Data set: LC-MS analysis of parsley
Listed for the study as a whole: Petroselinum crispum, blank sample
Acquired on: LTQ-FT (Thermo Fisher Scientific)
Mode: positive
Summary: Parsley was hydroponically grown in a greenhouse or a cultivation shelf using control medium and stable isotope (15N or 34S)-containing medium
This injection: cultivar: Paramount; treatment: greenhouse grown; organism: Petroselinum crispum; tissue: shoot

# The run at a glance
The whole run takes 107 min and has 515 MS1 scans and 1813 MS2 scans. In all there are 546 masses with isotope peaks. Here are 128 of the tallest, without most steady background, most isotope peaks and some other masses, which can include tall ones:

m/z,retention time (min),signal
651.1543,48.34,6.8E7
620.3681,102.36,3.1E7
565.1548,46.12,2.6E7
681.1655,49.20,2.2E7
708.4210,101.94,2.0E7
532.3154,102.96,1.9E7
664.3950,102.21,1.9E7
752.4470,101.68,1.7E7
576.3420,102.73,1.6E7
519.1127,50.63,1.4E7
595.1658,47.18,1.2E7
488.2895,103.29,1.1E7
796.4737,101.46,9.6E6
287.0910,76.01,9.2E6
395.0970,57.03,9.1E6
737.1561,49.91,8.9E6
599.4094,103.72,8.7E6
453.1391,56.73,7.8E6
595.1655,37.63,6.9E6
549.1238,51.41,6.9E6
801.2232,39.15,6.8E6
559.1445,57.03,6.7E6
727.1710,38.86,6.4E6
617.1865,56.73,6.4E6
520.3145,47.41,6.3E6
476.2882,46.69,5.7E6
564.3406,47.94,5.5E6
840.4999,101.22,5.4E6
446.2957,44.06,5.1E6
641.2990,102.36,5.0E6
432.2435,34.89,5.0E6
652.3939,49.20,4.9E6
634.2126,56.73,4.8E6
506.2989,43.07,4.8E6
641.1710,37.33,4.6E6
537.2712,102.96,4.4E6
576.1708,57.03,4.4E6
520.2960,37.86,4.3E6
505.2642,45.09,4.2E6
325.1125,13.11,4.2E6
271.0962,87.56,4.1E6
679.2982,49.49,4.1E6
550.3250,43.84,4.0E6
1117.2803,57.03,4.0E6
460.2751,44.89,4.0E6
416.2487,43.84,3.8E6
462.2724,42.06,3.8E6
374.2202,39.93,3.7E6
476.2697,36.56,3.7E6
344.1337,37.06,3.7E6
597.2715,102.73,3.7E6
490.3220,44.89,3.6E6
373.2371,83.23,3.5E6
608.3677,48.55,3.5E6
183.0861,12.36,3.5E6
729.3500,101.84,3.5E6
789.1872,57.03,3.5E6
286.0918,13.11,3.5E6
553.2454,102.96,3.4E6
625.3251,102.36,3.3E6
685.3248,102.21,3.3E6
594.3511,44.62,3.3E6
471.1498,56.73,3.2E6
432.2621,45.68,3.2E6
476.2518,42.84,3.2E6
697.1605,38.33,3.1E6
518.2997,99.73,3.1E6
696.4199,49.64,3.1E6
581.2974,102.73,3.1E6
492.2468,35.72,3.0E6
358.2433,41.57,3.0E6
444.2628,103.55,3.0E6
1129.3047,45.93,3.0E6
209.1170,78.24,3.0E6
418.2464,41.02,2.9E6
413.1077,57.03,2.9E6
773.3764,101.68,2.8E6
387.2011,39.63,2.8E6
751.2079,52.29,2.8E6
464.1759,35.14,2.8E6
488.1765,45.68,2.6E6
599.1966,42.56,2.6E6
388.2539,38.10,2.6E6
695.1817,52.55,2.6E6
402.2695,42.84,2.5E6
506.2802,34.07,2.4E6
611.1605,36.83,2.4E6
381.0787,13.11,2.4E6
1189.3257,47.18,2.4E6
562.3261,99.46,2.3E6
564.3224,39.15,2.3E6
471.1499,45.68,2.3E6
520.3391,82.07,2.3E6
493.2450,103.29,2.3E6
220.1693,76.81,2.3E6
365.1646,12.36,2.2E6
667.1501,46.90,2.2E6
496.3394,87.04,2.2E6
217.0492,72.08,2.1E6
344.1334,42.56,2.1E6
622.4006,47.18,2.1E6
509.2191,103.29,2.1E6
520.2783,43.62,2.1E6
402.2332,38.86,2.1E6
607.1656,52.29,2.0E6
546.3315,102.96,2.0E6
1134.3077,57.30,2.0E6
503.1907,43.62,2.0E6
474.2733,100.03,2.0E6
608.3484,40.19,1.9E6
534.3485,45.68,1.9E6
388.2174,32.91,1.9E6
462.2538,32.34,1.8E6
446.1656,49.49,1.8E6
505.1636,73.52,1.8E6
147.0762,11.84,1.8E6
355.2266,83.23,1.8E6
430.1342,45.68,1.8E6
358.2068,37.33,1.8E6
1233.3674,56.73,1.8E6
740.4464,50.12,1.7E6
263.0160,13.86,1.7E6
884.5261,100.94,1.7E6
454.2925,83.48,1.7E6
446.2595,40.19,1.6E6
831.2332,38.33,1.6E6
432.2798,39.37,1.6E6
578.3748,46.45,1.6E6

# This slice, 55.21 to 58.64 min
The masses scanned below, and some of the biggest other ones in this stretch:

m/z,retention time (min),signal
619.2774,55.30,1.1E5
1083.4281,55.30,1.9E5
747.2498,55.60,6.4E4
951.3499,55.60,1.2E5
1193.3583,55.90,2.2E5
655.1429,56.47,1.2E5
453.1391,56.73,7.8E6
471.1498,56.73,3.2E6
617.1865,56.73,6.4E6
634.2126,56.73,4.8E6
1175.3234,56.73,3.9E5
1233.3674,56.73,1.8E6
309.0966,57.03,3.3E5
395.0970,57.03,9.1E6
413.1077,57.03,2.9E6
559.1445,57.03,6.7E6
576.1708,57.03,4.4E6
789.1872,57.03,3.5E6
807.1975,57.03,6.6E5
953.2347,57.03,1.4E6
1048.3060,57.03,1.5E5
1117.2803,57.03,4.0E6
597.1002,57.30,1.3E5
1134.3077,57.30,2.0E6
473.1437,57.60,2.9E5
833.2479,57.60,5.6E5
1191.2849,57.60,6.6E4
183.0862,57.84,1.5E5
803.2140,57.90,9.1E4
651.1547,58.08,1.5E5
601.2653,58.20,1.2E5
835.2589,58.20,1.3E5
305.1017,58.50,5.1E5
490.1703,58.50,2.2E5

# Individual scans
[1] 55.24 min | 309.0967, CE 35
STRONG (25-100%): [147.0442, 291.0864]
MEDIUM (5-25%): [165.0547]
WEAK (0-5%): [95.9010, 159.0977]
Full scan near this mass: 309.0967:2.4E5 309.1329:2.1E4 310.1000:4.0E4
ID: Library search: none. Formula: undetermined. Losses from the precursor: H2O to 291.0864, C6H10O5 to 147.0442.

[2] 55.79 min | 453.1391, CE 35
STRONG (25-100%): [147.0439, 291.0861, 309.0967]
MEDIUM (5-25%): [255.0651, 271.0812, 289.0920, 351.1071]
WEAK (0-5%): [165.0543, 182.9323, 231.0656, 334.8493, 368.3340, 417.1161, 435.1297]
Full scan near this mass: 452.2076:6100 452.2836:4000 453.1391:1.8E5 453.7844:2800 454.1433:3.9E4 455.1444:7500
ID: Ion formula C21H25O11+; adduct and structure open. Estimated probability 0.99.
Fragment ions:
- 147.0439 C9H7O2+
- 255.0651 C15H11O4+
- 271.0812 C12H15O7+
- 289.0920 C12H17O8+
- 291.0861 C15H15O6+
- 309.0967 C15H17O7+
- 351.1071 C17H19O8+
- 435.1297 C21H23O10+

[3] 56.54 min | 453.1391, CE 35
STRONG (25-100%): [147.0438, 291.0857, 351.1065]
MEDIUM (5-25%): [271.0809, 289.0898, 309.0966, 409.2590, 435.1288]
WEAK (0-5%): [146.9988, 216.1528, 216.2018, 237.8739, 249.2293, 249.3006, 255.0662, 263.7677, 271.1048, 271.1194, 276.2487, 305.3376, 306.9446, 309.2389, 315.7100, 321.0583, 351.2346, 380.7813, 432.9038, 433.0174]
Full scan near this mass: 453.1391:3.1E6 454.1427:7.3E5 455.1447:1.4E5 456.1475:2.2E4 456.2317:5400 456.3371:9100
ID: Ion formula C21H25O11+; adduct and structure open. Estimated probability 0.99.
Fragment ions:
- 147.0438 C9H7O2+
- 271.0809 C12H15O7+
- 291.0857 C15H15O6+
- 309.0966 C15H17O7+
- 351.1065 C17H19O8+
- 435.1288 C21H23O10+

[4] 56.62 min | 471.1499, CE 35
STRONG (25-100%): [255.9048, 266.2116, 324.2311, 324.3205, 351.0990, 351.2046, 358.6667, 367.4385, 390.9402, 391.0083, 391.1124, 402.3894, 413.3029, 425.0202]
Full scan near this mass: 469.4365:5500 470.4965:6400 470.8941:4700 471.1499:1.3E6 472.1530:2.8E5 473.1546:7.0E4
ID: Ion formula C21H27O12+; adduct and structure open. Another ion of the same compound would help confirm this. Some main peaks are unassigned, so the spectrum may be mixed.

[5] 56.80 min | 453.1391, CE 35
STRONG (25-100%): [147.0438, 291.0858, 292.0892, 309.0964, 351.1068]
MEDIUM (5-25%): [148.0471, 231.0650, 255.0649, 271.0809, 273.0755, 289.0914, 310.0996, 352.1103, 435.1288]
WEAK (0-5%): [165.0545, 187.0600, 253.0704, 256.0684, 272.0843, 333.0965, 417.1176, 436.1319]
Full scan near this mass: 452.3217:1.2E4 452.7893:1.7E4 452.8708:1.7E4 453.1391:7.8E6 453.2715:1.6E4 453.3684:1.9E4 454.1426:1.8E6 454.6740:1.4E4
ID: Ion formula C21H25O11+; adduct and structure open. Estimated probability 0.99.
Fragment ions:
- 147.0438 C9H7O2+
- 231.0650 C13H11O4+
- 255.0649 C15H11O4+
- 271.0809 C12H15O7+
- 273.0755 C15H13O5+
- 289.0914 C12H17O8+
- 291.0858 C15H15O6+
- 309.0964 C15H17O7+
- 351.1068 C17H19O8+
- 435.1288 C21H23O10+

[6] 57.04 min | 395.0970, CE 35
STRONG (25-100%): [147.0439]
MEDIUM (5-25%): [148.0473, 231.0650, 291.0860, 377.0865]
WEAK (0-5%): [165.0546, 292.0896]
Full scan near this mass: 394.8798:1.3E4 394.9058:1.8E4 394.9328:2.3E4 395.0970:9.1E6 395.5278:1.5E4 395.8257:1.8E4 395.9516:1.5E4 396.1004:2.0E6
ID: Ion formula C18H19O10+; adduct and structure open. Estimated probability 0.99. Likely class: Cinnamic acids and derivatives.
Fragment ions:
- 147.0439 C9H7O2+
- 231.0650 C13H11O4+
- 291.0860 C15H15O6+
- 377.0865 C18H17O9+

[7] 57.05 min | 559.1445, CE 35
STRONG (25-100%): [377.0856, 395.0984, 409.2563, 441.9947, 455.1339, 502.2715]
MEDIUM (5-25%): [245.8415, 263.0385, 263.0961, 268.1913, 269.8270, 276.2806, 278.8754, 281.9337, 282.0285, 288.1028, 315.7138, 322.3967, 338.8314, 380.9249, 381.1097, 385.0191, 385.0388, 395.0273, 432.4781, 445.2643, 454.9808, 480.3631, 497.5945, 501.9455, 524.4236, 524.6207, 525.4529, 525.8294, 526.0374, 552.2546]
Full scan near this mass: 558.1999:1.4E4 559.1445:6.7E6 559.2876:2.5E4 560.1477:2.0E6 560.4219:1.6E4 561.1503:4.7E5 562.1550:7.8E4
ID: Ion formula probably C27H27O13+. Some main peaks are unassigned, so the spectrum may be mixed.

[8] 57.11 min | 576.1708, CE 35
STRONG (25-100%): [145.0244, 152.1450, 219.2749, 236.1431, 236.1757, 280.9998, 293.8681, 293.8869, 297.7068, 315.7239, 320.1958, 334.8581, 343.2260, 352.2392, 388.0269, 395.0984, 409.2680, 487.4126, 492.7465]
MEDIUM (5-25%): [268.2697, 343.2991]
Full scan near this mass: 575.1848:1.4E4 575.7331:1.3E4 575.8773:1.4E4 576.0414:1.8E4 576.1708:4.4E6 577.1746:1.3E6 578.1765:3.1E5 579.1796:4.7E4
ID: Ion formula probably C27H30NO13+. Another ion of the same compound would help confirm this. Some main peaks are unassigned, so the spectrum may be mixed.

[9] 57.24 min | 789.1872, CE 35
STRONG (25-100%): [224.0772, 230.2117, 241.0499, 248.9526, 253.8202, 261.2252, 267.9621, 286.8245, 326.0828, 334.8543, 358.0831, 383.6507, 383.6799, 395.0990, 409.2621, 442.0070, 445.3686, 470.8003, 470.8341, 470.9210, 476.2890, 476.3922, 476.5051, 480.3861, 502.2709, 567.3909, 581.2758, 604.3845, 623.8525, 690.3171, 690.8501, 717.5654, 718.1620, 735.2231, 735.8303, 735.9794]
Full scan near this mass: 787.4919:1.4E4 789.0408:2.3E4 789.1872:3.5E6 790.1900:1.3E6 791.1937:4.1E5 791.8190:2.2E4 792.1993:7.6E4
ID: Ion formula probably C36H37O20+. A better scan would help confirm this. Some main peaks are unassigned, so the spectrum may be mixed.

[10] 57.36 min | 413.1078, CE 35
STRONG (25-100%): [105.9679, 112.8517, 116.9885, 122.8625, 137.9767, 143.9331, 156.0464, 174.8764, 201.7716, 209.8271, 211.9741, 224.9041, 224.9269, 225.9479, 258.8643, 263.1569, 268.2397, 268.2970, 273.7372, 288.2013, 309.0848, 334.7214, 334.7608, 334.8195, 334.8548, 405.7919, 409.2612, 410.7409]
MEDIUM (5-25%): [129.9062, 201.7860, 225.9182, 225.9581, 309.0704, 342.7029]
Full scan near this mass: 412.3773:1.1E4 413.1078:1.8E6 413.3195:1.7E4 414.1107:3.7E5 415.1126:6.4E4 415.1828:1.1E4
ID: Ion formula probably C18H21O11+. Another ion of the same compound would help confirm this. Some main peaks are unassigned, so the spectrum may be mixed.

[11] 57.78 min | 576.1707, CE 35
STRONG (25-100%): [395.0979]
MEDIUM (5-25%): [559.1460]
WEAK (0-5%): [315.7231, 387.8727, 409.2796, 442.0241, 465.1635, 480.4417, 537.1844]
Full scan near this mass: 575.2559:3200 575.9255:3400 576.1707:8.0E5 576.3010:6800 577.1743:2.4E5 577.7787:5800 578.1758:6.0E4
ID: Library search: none. Candidate ion formulas, none certain: C27H30NO13+ 0.56. The first would be C27H26O13 as [M+NH4]+. Under C27H30NO13+: assigned ions: 559.1460 C27H27O13+, 395.0979 C18H19O10+.

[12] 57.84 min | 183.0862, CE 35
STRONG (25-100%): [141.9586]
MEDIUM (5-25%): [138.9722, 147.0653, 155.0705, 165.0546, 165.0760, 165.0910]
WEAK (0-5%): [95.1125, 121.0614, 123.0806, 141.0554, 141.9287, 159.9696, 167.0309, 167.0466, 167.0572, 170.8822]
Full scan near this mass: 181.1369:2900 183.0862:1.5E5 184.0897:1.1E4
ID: Ion formula C6H15O6+; adduct and structure open. Some main peaks are unassigned, so the spectrum may be mixed.

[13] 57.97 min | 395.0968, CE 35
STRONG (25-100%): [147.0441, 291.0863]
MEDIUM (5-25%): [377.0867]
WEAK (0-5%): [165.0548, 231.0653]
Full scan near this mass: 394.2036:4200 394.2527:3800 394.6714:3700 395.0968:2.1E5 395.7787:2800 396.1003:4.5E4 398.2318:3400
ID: This mass peaks at the same time as that of scan 7, whose fragments include this mass, so it may be a piece broken off in the ion source. Without that clue: Ion formula C18H19O10+; adduct and structure open. Estimated probability 0.99.
Fragment ions:
- 147.0441 C9H7O2+
- 165.0548 C9H9O3+
- 231.0653 C13H11O4+
- 291.0863 C15H15O6+
- 377.0867 C18H17O9+

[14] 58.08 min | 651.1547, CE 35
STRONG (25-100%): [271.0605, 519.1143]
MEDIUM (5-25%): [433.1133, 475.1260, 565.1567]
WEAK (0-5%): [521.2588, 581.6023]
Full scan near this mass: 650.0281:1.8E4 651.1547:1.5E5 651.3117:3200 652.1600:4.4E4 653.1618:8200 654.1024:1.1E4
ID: Ion C29H31O17+, likely [M+H]+ of C29H30O17; structure open. Estimated probability 0.74.
Fragment ions:
- 271.0605 C15H11O5+
- 433.1133 C21H21O10+
- 519.1143 C24H23O13+
- 565.1567 C26H29O14+

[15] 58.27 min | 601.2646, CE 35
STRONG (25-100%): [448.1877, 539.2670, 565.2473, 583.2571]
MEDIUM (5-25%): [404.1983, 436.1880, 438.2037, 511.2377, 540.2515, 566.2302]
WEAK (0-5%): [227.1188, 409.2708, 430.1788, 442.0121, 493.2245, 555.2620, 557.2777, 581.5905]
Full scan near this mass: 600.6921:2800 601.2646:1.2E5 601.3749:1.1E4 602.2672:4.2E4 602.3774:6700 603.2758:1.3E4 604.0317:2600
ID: Ion C33H37N4O7+, likely [M+H]+ of C33H36N4O7; structure open. Estimated probability 0.95. Likely class: Tetrapyrroles and derivatives.
Fragment ions:
- 436.1880 C24H26N3O5+
- 448.1877 C25H26N3O5+
- 539.2670 C32H35N4O4+
- 540.2515 C32H34N3O5+
- 555.2620 C32H35N4O5+
- 565.2473 C33H33N4O5+
- 566.2302 C33H32N3O6+
- 583.2571 C33H35N4O6+

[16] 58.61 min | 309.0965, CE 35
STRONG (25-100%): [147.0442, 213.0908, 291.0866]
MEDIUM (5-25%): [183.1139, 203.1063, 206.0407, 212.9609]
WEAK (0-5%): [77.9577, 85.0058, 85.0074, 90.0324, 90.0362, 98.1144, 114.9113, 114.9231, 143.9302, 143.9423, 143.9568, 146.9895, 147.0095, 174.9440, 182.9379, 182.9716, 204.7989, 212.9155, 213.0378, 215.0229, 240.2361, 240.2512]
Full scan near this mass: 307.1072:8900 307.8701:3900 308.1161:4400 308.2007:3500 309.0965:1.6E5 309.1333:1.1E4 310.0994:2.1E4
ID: Ion formula probably C15H17O7+. Estimated probability 0.85.
Fragment ions:
- 147.0442 C9H7O2+
- 203.1063 C13H15O2+
- 213.0908 C14H13O2+
- 291.0866 C15H15O6+

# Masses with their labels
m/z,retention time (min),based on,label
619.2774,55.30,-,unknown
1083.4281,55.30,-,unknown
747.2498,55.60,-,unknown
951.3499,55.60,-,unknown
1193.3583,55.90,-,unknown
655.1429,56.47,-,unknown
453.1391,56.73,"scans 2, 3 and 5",C21H25O11+
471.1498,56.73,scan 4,probably C21H27O12+ (the spectrum may be mixed)
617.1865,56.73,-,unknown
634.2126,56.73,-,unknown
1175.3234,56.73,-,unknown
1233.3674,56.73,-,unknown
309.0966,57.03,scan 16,tentatively C15H17O7+
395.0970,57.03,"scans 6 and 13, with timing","C18H19O10+, probably an in-source fragment of the molecule that gives 559.1445 (tentatively C27H27O13+)"
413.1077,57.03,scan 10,tentatively C18H21O11+ (the spectrum may be mixed)
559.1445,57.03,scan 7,tentatively C27H27O13+ (the spectrum may be mixed)
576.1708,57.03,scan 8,tentatively C27H30NO13+ (the spectrum may be mixed)
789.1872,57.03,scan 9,tentatively C36H37O20+ (the spectrum may be mixed)
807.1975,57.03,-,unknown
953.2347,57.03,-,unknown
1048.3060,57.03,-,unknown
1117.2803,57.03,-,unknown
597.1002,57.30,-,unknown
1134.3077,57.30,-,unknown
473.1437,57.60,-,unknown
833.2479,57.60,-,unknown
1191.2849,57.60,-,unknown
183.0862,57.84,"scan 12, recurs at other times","probably C6H15O6+ (the spectrum may be mixed) (perhaps background, or a peak's tail)"
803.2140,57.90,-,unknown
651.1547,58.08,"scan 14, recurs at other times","probably C29H30O17 [M+H]+ (perhaps background, or a peak's tail)"
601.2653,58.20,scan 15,probably C33H36N4O7 [M+H]+
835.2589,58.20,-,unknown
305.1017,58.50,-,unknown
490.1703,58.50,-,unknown